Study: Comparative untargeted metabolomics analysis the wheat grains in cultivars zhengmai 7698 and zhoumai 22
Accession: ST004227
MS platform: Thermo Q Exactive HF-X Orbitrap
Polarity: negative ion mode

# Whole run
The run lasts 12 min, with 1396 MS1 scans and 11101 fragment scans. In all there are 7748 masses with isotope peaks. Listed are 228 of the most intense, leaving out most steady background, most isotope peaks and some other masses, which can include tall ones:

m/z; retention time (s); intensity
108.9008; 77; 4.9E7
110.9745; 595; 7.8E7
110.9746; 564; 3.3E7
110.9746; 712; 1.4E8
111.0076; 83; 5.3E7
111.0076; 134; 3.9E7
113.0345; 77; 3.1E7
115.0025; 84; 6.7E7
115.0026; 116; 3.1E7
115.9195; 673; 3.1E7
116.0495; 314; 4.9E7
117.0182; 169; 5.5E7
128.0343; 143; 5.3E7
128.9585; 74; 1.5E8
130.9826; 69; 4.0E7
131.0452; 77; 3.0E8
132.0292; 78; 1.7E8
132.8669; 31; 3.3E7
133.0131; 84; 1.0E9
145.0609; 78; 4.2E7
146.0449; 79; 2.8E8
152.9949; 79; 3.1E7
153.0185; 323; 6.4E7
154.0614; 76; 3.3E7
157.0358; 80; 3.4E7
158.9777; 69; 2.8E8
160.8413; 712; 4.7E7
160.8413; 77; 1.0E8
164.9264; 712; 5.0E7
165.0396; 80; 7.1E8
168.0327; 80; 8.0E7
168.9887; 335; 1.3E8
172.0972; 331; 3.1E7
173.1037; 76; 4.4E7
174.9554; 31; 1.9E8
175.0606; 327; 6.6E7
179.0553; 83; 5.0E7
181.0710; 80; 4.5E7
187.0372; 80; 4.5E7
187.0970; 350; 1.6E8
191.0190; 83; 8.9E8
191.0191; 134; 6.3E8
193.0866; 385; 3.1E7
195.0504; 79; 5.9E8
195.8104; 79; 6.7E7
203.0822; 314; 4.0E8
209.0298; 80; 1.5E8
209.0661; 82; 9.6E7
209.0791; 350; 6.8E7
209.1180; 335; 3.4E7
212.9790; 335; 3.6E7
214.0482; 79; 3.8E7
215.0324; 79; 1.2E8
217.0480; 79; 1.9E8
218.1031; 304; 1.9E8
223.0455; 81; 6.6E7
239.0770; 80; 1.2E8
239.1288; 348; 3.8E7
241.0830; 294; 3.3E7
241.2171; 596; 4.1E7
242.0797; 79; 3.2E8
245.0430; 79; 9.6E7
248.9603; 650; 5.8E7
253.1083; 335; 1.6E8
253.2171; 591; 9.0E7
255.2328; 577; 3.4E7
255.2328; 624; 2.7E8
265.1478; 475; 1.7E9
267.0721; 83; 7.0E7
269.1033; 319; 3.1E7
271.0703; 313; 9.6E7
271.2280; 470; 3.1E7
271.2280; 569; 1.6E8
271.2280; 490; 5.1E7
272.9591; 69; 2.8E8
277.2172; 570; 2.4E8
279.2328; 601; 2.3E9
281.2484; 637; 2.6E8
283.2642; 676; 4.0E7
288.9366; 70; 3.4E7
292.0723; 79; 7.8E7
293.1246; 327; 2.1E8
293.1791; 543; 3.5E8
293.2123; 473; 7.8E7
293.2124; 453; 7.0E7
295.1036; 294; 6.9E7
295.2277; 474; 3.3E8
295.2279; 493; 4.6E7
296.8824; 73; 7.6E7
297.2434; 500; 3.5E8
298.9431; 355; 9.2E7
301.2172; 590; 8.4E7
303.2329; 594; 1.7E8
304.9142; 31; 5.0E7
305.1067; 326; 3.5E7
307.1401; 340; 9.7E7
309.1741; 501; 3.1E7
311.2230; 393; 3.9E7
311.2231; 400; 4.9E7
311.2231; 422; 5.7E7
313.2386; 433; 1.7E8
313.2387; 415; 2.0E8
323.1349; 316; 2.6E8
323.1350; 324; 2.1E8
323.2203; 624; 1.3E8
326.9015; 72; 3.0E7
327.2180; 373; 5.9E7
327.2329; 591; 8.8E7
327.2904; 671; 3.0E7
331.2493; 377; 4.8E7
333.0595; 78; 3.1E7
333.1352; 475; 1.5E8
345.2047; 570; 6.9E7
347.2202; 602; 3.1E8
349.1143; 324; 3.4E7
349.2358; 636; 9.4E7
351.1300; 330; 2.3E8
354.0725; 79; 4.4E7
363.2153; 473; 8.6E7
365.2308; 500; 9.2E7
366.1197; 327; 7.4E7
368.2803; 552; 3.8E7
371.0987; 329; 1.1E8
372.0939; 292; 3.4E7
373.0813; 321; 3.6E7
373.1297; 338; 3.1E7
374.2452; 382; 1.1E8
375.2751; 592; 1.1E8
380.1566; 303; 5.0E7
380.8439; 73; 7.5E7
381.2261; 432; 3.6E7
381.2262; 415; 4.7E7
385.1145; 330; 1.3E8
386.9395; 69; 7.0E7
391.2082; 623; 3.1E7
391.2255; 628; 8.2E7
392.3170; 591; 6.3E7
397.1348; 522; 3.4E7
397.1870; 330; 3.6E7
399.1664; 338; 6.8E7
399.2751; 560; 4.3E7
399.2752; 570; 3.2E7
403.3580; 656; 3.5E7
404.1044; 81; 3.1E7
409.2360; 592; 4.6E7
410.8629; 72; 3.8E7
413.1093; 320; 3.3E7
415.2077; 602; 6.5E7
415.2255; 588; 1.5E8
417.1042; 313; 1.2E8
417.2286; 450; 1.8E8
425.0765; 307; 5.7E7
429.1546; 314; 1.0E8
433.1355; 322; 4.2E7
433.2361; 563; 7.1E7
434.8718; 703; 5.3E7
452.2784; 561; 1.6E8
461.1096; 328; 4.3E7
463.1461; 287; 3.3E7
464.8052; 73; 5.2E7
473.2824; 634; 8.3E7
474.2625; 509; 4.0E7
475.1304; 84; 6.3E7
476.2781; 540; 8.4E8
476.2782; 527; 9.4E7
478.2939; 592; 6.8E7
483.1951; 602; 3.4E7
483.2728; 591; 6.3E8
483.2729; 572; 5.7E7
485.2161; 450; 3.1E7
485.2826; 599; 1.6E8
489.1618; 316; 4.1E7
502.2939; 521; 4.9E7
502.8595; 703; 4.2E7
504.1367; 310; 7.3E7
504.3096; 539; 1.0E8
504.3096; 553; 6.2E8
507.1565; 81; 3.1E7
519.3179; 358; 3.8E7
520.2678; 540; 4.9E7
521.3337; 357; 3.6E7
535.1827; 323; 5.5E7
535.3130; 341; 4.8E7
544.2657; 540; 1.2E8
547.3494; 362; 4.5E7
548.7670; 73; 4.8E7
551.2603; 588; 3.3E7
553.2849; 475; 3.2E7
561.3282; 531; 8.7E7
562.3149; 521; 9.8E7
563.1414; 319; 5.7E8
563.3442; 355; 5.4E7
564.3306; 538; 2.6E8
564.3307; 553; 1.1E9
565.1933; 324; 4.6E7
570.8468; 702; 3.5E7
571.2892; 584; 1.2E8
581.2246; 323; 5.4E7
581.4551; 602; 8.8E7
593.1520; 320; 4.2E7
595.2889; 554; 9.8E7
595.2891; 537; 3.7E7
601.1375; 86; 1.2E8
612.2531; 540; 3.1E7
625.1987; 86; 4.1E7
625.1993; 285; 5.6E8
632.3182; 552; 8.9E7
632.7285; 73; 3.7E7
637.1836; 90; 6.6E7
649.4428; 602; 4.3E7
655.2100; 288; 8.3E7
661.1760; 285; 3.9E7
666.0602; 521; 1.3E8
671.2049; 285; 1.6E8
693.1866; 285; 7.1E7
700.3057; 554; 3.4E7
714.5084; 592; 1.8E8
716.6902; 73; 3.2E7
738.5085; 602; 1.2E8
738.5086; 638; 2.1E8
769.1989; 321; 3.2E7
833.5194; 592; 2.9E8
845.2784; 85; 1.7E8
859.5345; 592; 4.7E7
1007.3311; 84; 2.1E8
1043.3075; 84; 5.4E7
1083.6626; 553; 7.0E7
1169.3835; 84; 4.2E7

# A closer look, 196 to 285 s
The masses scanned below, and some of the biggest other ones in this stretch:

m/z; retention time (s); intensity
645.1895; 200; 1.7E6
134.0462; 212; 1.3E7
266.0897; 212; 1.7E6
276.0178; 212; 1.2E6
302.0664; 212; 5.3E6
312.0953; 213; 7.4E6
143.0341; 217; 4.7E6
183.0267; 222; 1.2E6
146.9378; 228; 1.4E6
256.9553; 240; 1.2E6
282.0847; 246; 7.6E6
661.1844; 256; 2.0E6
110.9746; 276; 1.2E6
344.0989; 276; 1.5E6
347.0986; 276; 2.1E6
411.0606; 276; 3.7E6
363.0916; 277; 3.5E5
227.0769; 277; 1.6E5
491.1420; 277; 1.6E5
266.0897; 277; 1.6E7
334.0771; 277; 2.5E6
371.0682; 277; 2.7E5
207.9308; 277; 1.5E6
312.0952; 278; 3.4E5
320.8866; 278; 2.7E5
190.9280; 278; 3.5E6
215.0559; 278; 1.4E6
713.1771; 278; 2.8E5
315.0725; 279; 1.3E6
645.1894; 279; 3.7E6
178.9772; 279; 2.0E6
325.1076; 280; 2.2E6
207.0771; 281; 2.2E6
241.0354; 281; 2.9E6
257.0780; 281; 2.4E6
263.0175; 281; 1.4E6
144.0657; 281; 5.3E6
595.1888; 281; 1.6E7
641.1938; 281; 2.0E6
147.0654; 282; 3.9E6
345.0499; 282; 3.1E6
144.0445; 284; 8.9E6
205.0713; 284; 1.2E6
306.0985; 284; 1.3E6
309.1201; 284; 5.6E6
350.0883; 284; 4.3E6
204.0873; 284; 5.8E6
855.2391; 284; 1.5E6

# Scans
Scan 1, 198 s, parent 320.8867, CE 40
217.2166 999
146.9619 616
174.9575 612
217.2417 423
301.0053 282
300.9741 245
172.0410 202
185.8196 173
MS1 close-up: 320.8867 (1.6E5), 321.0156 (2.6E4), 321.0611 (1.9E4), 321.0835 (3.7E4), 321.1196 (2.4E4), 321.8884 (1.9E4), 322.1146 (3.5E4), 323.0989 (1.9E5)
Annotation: Reads as inorganic or metal-containing ion. This scan alone may not settle the call.

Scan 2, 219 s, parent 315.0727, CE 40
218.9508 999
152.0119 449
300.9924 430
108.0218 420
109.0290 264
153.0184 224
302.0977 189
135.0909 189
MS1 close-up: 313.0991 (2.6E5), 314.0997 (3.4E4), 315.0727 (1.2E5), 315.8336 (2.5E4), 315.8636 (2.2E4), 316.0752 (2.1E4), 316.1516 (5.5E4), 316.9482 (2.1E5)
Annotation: Neutral losses: C6H10O5 to 153.0184. No formula scored well. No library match.

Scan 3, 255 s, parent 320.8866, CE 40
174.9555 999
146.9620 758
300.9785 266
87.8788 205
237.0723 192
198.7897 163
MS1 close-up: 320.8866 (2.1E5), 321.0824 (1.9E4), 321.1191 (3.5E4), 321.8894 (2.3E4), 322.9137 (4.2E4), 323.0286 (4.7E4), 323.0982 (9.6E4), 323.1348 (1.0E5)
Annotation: Reads as inorganic or metal-containing ion.

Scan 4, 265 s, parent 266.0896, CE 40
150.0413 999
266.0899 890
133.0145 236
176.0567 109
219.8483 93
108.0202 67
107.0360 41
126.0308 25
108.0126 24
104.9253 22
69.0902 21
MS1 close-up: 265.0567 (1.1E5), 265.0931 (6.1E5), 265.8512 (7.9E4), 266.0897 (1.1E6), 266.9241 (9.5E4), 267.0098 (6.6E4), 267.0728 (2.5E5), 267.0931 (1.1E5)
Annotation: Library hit: 2'-Deoxyguanosine; C10H13N5O4; [M-H]-; N=c1nc(O)c2ncn(C3CC(O)C(CO)O3)c2[nH]1.
Assigned peaks: 266.0899 = C10H12N5O4- (precursor) | 176.0567 = C7H6N5O- loss of C3H6O3 | 150.0413 = C5H4N5O- from *n1cnc2c(O)nc(=N)[nH]c21 | 126.0308 = C4H4N3O2- | 108.0202 = C4H2N3O- | 107.0360 = C4H3N4-

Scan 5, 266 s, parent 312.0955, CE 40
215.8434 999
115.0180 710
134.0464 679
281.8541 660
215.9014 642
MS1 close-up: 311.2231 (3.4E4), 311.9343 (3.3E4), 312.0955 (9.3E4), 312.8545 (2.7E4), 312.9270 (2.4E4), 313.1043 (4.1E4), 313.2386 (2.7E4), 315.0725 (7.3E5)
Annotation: Comes out with scan 4, and together they fit one molecule, C10H13N5O4, as [M-H]- there and [M+HCOO]- here. So this ion is probably C11H14N5O6-.

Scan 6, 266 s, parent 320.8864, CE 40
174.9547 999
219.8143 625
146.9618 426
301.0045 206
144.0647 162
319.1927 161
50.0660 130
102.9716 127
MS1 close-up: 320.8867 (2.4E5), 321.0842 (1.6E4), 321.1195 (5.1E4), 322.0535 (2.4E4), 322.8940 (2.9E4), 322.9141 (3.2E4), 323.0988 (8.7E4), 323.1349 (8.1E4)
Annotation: Reads as inorganic or metal-containing ion. This scan alone may not settle the call.

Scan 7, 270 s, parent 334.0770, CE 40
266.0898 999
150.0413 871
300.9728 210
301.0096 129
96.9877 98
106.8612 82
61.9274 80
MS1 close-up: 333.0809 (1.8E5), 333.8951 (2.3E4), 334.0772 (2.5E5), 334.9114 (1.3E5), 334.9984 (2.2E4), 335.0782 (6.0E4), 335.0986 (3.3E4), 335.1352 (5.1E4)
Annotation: Appears at about the same time as scan 4, and together they fit one molecule, C10H13N5O4, as [M-H]- there and [M-H+HCOONa]- here. The ion is then C11H13N5NaO6-.

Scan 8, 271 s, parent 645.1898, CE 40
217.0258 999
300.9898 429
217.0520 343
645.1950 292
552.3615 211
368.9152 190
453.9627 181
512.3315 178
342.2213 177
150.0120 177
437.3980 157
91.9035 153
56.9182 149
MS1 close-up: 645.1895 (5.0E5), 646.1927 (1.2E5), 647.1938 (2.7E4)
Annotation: Tentative composition C24H37O20-. This scan alone may not settle the call. Some main peaks are unassigned, so the spectrum may be mixed.

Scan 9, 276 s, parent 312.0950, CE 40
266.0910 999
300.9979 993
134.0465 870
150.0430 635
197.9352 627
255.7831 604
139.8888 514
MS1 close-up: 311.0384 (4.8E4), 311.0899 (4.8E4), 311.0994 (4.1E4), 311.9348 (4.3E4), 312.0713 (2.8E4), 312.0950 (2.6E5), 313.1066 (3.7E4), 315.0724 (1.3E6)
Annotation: Comes out with scan 4, and the two masses fit one molecule, C10H13N5O4, as [M-H]- there and [M+HCOO]- here. The ion is then C11H14N5O6-.

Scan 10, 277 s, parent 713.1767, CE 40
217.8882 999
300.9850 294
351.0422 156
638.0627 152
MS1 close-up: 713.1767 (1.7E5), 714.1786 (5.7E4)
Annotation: Tentative composition C25H38NaO22-. Another ion of the same compound would help confirm this. Some main peaks are unassigned, so the spectrum may be mixed.

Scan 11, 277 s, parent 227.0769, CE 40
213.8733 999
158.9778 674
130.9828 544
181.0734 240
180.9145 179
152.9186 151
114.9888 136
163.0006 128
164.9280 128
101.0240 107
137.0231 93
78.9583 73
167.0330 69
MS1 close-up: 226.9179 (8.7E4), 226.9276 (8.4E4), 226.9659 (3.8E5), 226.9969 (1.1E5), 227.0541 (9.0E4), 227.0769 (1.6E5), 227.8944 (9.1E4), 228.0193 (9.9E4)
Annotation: Tentative composition C7H15O8-. The call may need more than this one scan. Some main peaks are unassigned, so the spectrum may be mixed. The spectrum may be mixed.

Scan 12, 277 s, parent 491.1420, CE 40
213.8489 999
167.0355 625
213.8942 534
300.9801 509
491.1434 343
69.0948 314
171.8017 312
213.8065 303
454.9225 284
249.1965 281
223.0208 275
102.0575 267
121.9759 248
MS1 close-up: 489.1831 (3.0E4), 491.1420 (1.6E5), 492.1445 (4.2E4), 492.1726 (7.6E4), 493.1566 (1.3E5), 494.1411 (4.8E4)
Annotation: Tentative composition C20H27O14-. This scan alone may not settle the call. Some main peaks are unassigned, so the spectrum may be mixed.

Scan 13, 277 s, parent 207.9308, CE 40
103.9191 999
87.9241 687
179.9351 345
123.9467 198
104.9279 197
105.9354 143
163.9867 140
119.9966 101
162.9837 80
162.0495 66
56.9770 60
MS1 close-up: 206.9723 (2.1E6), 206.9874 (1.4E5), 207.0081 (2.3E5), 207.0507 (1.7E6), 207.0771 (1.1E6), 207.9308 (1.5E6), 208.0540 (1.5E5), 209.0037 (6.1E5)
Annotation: Reads as inorganic or metal-containing ion.

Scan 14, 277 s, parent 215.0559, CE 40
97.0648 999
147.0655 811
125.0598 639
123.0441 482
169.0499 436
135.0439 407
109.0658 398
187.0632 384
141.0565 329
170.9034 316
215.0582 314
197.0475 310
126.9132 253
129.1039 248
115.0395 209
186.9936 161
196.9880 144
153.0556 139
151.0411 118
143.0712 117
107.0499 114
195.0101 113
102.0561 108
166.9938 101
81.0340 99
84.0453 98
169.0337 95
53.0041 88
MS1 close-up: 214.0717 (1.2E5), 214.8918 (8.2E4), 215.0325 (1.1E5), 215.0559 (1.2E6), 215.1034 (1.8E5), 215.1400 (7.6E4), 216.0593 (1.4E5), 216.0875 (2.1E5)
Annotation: Neutral losses: CH2O2 to 169.0499. Tentative formulas, best first: C9H11O6-, score 0.93. Assuming C9H11O6-: peaks explained: 169.0499 C8H9O4-, 153.0556 C8H9O3-, 143.0712 C7H11O3-, 135.0439 C8H7O2-, 125.0598 C7H9O2-, 123.0441 C7H7O2-, 115.0395 C5H7O3-, 109.0658 C7H9O-, 107.0499 C7H7O-, 97.0648 C6H9O-, 81.0340 C5H5O-. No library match.

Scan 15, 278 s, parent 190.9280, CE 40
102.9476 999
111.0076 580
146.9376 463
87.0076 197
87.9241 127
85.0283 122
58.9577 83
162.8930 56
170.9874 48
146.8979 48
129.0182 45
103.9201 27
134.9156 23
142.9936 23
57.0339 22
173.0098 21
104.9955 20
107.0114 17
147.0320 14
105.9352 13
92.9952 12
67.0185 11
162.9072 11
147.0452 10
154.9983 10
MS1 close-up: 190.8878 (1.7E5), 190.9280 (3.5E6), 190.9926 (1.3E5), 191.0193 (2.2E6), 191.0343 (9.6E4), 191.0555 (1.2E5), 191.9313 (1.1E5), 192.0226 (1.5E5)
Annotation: Reads as inorganic or metal-containing ion.

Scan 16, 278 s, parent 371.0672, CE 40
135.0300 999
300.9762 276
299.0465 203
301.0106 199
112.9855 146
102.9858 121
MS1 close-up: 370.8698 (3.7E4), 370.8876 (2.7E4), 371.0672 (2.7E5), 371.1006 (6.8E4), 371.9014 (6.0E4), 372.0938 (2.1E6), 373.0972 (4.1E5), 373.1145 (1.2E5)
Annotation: Tentative formulas, best first: C13H15N4O7S-, score 0.14. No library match.

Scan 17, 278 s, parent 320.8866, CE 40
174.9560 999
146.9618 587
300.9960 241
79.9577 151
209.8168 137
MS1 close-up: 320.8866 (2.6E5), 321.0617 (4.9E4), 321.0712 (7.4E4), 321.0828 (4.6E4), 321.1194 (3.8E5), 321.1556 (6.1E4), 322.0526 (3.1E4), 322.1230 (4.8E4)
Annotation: Reads as inorganic or metal-containing ion. The spectrum may be mixed.

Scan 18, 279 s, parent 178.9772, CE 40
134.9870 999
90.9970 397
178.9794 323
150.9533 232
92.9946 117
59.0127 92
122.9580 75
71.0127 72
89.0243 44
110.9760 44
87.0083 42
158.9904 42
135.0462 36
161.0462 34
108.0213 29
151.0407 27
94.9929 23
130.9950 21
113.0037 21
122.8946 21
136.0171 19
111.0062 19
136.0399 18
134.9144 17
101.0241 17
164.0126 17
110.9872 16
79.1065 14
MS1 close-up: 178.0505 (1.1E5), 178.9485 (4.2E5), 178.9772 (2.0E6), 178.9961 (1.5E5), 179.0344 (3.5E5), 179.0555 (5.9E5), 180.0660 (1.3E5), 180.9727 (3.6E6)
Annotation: Neutral losses: CO2 to 134.9870. No formula scored well. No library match.

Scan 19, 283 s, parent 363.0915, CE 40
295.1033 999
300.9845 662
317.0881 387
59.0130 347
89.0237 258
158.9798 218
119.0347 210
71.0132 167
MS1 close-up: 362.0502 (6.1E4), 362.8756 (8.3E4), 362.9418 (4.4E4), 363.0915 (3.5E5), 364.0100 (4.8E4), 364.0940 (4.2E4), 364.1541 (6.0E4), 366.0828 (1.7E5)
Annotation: Tentative composition C12H20NaO11-. Another ion of the same compound would help confirm this.

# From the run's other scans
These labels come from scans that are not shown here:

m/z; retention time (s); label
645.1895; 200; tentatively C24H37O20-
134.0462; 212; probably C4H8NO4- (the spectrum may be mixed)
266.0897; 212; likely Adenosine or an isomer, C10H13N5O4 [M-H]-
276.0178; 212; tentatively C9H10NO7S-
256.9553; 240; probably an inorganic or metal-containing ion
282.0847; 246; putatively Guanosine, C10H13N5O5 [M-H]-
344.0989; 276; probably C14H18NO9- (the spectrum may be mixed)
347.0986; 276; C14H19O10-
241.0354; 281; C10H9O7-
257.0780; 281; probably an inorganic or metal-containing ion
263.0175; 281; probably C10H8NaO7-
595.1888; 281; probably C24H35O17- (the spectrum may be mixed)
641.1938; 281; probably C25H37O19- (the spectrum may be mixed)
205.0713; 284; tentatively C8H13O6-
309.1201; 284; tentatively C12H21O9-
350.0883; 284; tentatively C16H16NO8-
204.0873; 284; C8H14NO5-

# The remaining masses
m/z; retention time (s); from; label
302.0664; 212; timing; probably [M+Cl]- of the molecule that gives 266.0897 (likely Adenosine or an isomer)
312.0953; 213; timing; probably [M+HCOO]- of the molecule that gives 266.0897 (likely Adenosine or an isomer)
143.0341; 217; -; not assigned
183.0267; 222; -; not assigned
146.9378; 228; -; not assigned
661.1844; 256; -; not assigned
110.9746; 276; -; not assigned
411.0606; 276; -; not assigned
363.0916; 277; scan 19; tentatively C12H20NaO11-
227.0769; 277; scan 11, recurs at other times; tentatively C7H15O8- (the spectrum may be mixed) (perhaps background, or a peak's tail)
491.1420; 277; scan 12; tentatively C20H27O14- (the spectrum may be mixed)
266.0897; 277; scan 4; putatively 2'-Deoxyguanosine, C10H13N5O4 [M-H]-
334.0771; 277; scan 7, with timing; probably [M-H+HCOONa]- of the molecule that gives 266.0897 (putatively 2'-Deoxyguanosine)
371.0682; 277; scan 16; not assigned
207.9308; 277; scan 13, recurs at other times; probably an inorganic or metal-containing ion (perhaps background, or a peak's tail)
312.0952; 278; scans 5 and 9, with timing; probably [M+HCOO]- of the molecule that gives 266.0897 (putatively 2'-Deoxyguanosine)
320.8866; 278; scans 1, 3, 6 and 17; probably an inorganic or metal-containing ion
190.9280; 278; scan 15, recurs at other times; probably an inorganic or metal-containing ion (perhaps background, or a peak's tail)
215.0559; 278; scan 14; not assigned
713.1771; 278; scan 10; tentatively C25H38NaO22- (the spectrum may be mixed)
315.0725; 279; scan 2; not assigned
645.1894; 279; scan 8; tentatively C24H37O20- (the spectrum may be mixed)
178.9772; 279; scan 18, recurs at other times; not assigned (perhaps background, or a peak's tail)
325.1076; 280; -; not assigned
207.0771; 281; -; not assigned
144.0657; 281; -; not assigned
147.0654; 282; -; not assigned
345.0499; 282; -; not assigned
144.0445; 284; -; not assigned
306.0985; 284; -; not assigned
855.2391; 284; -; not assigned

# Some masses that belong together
- At 212 s, 3 masses probably come from one molecule, likely Adenosine or an isomer (C10H13N5O4): 266.0897 [M-H]-, 312.0953 [M+HCOO]- and 302.0664 [M+Cl]-.
- At 277 s, 3 masses probably come from one molecule, putatively 2'-Deoxyguanosine (C10H13N5O4): 266.0897 [M-H]-, 312.0952 [M+HCOO]- and 334.0771 [M-H+HCOONa]-.